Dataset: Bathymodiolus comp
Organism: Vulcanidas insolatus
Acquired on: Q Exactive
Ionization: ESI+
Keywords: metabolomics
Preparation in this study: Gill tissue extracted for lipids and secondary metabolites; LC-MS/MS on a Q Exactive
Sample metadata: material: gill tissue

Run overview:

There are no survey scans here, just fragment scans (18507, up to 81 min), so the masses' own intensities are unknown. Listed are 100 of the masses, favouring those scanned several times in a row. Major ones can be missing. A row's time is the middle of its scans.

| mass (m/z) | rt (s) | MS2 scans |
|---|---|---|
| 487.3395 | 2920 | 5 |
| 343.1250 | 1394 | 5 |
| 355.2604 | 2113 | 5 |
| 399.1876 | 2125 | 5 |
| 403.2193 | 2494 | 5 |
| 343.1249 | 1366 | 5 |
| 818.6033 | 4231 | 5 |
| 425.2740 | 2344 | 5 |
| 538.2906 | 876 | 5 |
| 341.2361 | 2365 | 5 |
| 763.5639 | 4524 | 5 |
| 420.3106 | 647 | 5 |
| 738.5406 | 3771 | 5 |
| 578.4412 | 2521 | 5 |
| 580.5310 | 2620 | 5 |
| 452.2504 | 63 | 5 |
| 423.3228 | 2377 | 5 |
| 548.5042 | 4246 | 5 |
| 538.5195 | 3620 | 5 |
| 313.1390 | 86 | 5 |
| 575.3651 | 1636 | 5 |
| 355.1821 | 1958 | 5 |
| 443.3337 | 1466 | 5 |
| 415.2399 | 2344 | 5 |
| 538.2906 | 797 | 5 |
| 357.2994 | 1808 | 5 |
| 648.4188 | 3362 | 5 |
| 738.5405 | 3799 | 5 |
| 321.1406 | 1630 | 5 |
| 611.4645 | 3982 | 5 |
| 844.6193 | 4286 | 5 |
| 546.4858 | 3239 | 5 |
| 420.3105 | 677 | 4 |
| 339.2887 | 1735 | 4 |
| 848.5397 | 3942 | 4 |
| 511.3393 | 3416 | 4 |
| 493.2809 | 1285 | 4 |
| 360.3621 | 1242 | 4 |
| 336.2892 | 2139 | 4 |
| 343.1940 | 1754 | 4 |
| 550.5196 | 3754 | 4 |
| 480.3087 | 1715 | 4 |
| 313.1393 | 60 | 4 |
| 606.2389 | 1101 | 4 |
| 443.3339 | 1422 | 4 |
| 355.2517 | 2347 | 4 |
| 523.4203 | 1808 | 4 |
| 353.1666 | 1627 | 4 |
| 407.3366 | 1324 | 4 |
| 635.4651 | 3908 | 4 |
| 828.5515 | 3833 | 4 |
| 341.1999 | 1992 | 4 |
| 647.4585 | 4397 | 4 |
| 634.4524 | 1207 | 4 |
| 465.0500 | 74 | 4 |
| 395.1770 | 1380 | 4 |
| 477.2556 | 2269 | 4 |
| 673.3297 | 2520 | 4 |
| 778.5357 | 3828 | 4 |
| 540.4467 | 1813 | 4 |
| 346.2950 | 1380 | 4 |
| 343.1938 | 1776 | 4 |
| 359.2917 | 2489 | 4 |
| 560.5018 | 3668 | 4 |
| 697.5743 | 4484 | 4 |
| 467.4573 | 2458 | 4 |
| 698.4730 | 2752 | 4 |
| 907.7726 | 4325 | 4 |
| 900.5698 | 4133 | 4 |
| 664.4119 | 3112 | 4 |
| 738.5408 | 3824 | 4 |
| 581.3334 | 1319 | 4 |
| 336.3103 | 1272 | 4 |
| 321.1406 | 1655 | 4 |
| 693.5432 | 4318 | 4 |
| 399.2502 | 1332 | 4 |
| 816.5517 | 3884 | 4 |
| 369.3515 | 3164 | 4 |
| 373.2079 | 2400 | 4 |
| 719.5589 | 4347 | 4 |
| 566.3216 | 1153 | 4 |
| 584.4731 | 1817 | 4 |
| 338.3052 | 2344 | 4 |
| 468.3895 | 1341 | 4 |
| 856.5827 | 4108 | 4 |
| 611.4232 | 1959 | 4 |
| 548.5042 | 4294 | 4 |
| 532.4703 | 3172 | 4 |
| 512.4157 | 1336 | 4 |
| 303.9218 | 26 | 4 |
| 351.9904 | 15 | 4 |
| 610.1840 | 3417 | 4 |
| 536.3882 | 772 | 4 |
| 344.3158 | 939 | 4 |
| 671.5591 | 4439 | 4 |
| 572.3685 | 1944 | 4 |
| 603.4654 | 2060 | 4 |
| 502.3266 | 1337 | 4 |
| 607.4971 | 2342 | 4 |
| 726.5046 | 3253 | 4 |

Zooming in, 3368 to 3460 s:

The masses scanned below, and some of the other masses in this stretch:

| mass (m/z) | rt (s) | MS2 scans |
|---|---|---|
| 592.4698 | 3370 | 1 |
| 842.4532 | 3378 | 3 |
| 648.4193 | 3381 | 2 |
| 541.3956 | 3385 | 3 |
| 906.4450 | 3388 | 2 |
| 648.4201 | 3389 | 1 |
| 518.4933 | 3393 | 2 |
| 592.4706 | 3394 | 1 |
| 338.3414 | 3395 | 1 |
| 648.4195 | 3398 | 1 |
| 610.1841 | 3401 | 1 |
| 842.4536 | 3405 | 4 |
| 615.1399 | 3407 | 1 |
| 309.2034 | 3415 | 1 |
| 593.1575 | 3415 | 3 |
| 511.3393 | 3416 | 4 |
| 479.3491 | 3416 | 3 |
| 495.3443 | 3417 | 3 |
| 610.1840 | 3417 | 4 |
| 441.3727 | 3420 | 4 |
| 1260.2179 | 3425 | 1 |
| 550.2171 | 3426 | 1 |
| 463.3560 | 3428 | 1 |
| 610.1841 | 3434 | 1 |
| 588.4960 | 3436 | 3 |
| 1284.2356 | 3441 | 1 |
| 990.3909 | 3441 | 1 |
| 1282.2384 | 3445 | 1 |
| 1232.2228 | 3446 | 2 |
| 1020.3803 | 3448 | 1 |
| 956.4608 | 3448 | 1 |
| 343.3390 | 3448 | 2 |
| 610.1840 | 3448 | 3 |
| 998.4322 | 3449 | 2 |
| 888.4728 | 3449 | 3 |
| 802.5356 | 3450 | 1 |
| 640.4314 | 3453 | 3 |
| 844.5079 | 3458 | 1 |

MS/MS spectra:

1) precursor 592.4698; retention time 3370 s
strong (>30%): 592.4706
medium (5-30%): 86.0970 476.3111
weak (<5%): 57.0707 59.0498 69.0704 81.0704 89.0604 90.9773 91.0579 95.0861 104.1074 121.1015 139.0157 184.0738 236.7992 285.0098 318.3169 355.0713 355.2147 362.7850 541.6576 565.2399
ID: Best ion formula, uncertain: C32H67NO6P+. Estimated probability 0.81.
Fragment ions:
57.0707 = C4H9+
59.0498 = C3H7O+
69.0704 = C5H9+
81.0704 = C6H9+
86.0970 = C5H12N+
95.0861 = C7H11+
104.1074 = C5H14NO+
121.1015 = C9H13+
139.0157 = C3H8O4P+
184.0738 = C5H15NO4P+
318.3169 = C22H40N+
592.4706 = precursor

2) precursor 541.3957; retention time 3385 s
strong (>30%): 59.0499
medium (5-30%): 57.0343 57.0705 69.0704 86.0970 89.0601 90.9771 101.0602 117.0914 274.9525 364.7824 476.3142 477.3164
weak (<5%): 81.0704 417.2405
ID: By mass alone: 117.0914 C6H13O2+, 101.0602 C5H9O2+, 89.0601 C4H9O2+, 86.0970 C5H12N+, 69.0704 C5H9+, 57.0705 C4H9+.

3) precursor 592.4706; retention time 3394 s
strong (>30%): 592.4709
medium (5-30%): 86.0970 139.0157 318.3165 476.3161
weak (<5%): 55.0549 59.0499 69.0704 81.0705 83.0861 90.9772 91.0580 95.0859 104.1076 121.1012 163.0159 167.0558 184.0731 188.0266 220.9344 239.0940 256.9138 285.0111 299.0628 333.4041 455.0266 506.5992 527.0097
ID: Tentatively the lipid LPC O-24:1 (C32H66NO6P, [M+H]+). Estimated probability 0.59.
Fragment ions:
55.0549 = C4H7+
59.0499 = C3H7O+
69.0704 = C5H9+
81.0705 = C6H9+
83.0861 = C6H11+
86.0970 = C5H12N+
95.0859 = C7H11+
104.1076 = C5H14NO+
121.1012 = C9H13+
139.0157 = C3H8O4P+
163.0159 = C5H8O4P+
184.0731 = C5H15NO4P+
318.3165 = C22H40N+
592.4709 = precursor

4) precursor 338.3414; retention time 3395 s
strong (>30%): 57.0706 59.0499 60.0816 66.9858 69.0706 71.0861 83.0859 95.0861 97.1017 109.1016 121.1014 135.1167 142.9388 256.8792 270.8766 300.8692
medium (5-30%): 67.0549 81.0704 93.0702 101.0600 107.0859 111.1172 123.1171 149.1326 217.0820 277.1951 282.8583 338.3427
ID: Composition C22H44NO+; not identified further. Estimated probability 0.99.
Fragment ions:
57.0706 = C4H9+
59.0499 = C3H7O+
60.0816 = C3H10N+
67.0549 = C5H7+
69.0706 = C5H9+
71.0861 = C5H11+
81.0704 = C6H9+
83.0859 = C6H11+
93.0702 = C7H9+
95.0861 = C7H11+
97.1017 = C7H13+
107.0859 = C8H11+
109.1016 = C8H13+
111.1172 = C8H15+
121.1014 = C9H13+
123.1171 = C9H15+
135.1167 = C10H15+
149.1326 = C11H17+
338.3427 = precursor

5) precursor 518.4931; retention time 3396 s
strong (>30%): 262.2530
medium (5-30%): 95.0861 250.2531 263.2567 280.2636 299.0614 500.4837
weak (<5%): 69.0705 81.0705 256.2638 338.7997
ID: Tentatively the lipid Cer 34:2;O2 (C34H65NO3, [M+H-H2O]+). Estimated probability 0.58.
Fragment ions:
81.0705 = C6H9+
95.0861 = C7H11+
250.2531 = C17H32N+
262.2530 = C18H32N+
280.2636 = C18H34NO+
500.4837 = C34H62NO+ loss of H2O

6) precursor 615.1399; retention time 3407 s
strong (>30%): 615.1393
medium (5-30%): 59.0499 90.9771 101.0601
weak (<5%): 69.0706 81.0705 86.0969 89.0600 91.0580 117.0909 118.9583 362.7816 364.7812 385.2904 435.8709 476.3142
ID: By mass alone: 117.0909 C6H13O2+, 101.0601 C5H9O2+, 89.0600 C4H9O2+, 86.0969 C5H12N+, 81.0705 C6H9+, 69.0706 C5H9+. Possible markers: 89.0600 (polyethylene glycol unit), 86.0969 (leucine or isoleucine immonium).

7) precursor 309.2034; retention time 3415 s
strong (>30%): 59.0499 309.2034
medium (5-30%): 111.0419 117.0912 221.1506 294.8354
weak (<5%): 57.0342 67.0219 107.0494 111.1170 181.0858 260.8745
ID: Tentatively 2,2,4-Trimethyl-1,3-pentadienol diisobutyrate, CC(C)C(=O)OCC(C)(C)C(OC(=O)C(C)C)C(C)C or a related isomer (C16H30O4, [M+Na]+). Estimated probability 0.61.
Fragment ions:
57.0342 = C3H5O+
59.0499 = C3H7O+
111.0419 = C4H8NaO2+ loss of C12H22O2
111.1170 = C8H15+ loss of C8H15NaO4
117.0912 = C6H13O2+ loss of C10H17NaO2
309.2034 = precursor
Structure candidates for C16H30O4 [M+Na]+, most likely first:
2,2,4-Trimethyl-1,3-pentadienol diisobutyrate, CC(C)C(=O)OCC(C)(C)C(OC(=O)C(C)C)C(C)C, p=30%
none of these, p=70%

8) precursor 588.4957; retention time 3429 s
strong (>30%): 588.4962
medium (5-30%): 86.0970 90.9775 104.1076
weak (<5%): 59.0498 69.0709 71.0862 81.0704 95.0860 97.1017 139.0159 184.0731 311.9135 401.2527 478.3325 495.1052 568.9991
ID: By mass alone: 104.1076 C5H14NO+, 97.1017 C7H13+, 95.0860 C7H11+, 86.0970 C5H12N+, 81.0704 C6H9+, 71.0862 C5H11+, 59.0498 C3H7O+. Possible markers: 104.1076 (choline).

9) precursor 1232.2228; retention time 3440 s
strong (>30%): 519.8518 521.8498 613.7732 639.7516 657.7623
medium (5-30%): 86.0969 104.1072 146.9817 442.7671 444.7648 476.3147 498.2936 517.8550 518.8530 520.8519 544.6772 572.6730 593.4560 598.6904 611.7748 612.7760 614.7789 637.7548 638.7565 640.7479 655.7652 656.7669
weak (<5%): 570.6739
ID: By mass alone: 104.1072 C5H14NO+, 86.0969 C5H12N+.

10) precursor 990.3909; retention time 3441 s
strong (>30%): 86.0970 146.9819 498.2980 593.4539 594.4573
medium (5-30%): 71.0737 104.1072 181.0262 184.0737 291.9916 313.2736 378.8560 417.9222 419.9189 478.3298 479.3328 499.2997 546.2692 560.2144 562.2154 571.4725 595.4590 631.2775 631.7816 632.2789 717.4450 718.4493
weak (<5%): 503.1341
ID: By mass alone: 104.1072 C5H14NO+, 86.0970 C5H12N+.

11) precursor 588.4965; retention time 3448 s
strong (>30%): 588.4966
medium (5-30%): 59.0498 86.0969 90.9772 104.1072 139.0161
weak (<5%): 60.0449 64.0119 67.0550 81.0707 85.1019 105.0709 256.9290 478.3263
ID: By mass alone: 104.1072 C5H14NO+, 86.0969 C5H12N+, 85.1019 C6H13+, 81.0707 C6H9+, 67.0550 C5H7+, 60.0449 C2H6NO+, 59.0498 C3H7O+. Possible markers: 104.1072 (choline), 86.0969 (leucine or isoleucine immonium).

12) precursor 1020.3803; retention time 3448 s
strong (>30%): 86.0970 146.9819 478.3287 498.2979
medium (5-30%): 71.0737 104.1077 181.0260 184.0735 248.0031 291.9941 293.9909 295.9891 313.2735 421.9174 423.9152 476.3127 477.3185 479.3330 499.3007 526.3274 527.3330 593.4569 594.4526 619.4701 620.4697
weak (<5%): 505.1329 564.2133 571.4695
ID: By mass alone: 104.1077 C5H14NO+, 86.0970 C5H12N+. Possible markers: 104.1077 (choline).

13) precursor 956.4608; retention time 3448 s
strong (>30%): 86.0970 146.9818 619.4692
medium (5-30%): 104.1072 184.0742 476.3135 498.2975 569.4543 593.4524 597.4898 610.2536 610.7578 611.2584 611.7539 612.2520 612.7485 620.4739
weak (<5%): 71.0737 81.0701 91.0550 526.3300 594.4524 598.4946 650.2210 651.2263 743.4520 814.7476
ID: By mass alone: 104.1072 C5H14NO+, 86.0970 C5H12N+.

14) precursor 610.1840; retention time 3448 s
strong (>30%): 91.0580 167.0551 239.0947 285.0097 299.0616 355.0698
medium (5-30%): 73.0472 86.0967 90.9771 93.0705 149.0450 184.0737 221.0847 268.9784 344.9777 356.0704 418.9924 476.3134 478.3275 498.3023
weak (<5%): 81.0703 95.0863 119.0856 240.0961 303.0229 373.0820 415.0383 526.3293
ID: Reads as siloxane background ion. Estimated probability 0.95.

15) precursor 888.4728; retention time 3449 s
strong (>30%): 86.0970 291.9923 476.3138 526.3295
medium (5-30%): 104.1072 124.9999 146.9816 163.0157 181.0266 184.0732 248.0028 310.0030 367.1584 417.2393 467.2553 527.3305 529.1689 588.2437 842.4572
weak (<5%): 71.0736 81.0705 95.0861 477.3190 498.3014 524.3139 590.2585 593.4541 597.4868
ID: By mass alone: 104.1072 C5H14NO+, 86.0970 C5H12N+.

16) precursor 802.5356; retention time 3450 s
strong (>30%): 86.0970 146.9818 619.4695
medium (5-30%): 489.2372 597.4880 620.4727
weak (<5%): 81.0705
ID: Best ion formula, uncertain: C44H78NNaO8P+. Estimated probability 0.78. Class: Glycerophospholipids.
Fragment ions:
86.0970 = C5H12N+
146.9818 = C2H5NaO4P+

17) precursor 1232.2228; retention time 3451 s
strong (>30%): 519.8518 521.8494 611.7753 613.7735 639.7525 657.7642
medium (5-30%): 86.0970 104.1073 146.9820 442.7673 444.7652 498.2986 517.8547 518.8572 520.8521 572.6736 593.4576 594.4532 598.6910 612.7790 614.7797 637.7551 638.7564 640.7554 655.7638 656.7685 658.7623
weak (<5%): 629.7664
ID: By mass alone: 104.1073 C5H14NO+, 86.0970 C5H12N+.

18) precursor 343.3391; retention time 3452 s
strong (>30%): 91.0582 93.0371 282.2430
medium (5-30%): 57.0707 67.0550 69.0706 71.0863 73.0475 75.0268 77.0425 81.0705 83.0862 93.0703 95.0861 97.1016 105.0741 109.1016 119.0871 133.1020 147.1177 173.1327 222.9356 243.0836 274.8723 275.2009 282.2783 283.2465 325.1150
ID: By mass alone: 133.1020 C10H13+, 109.1016 C8H13+, 97.1016 C7H13+, 95.0861 C7H11+, 93.0703 C7H9+, 83.0862 C6H11+, 81.0705 C6H9+, 71.0863 C5H11+, 69.0706 C5H9+, 67.0550 C5H7+.

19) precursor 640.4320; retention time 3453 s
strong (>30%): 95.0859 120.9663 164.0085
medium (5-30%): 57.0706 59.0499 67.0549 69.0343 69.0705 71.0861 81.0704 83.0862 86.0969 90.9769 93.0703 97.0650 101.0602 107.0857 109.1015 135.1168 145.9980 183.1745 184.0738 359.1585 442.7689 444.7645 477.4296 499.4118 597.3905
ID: Composition C33H64NNaO7P+; not identified further. Estimated probability 0.98. Class: Glycerophospholipids.
Fragment ions:
57.0706 = C4H9+
59.0499 = C3H7O+
67.0549 = C5H7+
69.0343 = C4H5O+
69.0705 = C5H9+
71.0861 = C5H11+
81.0704 = C6H9+
83.0862 = C6H11+
86.0969 = C5H12N+
93.0703 = C7H9+
95.0859 = C7H11+
97.0650 = C6H9O+
101.0602 = C5H9O2+
107.0857 = C8H11+
109.1015 = C8H13+
135.1168 = C10H15+
145.9980 = C2H6NNaO3P+
164.0085 = C2H8NNaO4P+
183.1745 = C12H23O+
477.4296 = C29H58NaO3+ loss of C4H6NO4P
597.3905 = C31H59NaO7P+ loss of C2H5N

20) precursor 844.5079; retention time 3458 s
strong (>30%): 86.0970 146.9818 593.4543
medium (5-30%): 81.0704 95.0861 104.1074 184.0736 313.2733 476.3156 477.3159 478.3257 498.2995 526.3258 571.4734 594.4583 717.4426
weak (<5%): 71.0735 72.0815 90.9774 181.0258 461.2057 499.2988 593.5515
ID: By mass alone: 104.1074 C5H14NO+, 95.0861 C7H11+, 86.0970 C5H12N+, 81.0704 C6H9+.

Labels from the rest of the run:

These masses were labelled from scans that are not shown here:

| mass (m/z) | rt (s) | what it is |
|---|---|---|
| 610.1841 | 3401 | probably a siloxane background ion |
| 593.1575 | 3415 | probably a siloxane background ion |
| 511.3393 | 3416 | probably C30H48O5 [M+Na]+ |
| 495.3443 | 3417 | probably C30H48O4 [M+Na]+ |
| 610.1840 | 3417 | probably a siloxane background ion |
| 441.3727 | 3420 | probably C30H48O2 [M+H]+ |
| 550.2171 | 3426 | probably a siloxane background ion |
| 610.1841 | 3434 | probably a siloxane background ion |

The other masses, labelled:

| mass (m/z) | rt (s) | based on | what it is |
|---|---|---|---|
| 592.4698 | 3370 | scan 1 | tentatively C32H67NO6P+ |
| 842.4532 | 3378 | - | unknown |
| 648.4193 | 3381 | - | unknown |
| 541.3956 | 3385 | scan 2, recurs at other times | unknown (perhaps background, or a peak's tail) |
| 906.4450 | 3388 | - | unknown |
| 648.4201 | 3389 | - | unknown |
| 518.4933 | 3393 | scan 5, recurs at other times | tentatively Cer 34:2;O2, C34H65NO3 [M+H-H2O]+ (perhaps background, or a peak's tail) |
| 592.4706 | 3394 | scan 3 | tentatively LPC O-24:1, C32H66NO6P [M+H]+ |
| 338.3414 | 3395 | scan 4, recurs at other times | C22H44NO+ (perhaps background, or a peak's tail) |
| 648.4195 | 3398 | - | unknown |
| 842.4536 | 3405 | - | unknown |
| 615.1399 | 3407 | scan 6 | unknown |
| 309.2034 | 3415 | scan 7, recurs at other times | tentatively 2,2,4-Trimethyl-1,3-pentadienol diisobutyrate or an isomer, C16H30O4 [M+Na]+, usually a lab contaminant (perhaps background, or a peak's tail) |
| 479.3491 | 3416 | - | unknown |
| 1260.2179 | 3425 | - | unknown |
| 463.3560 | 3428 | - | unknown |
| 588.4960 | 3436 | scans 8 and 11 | unknown |
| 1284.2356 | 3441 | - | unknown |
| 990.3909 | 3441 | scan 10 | unknown |
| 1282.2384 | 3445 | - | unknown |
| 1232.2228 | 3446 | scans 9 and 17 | unknown |
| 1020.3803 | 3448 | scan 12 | unknown |
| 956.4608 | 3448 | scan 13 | unknown |
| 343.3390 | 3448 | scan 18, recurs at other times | unknown (perhaps background, or a peak's tail) |
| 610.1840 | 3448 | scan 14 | probably a siloxane background ion |
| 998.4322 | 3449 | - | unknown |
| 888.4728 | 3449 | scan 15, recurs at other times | unknown (perhaps background, or a peak's tail) |
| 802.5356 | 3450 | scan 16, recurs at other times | tentatively C44H78NNaO8P+ (perhaps background, or a peak's tail) |
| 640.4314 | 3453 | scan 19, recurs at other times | C33H64NNaO7P+ (perhaps background, or a peak's tail) |
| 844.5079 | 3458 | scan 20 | unknown |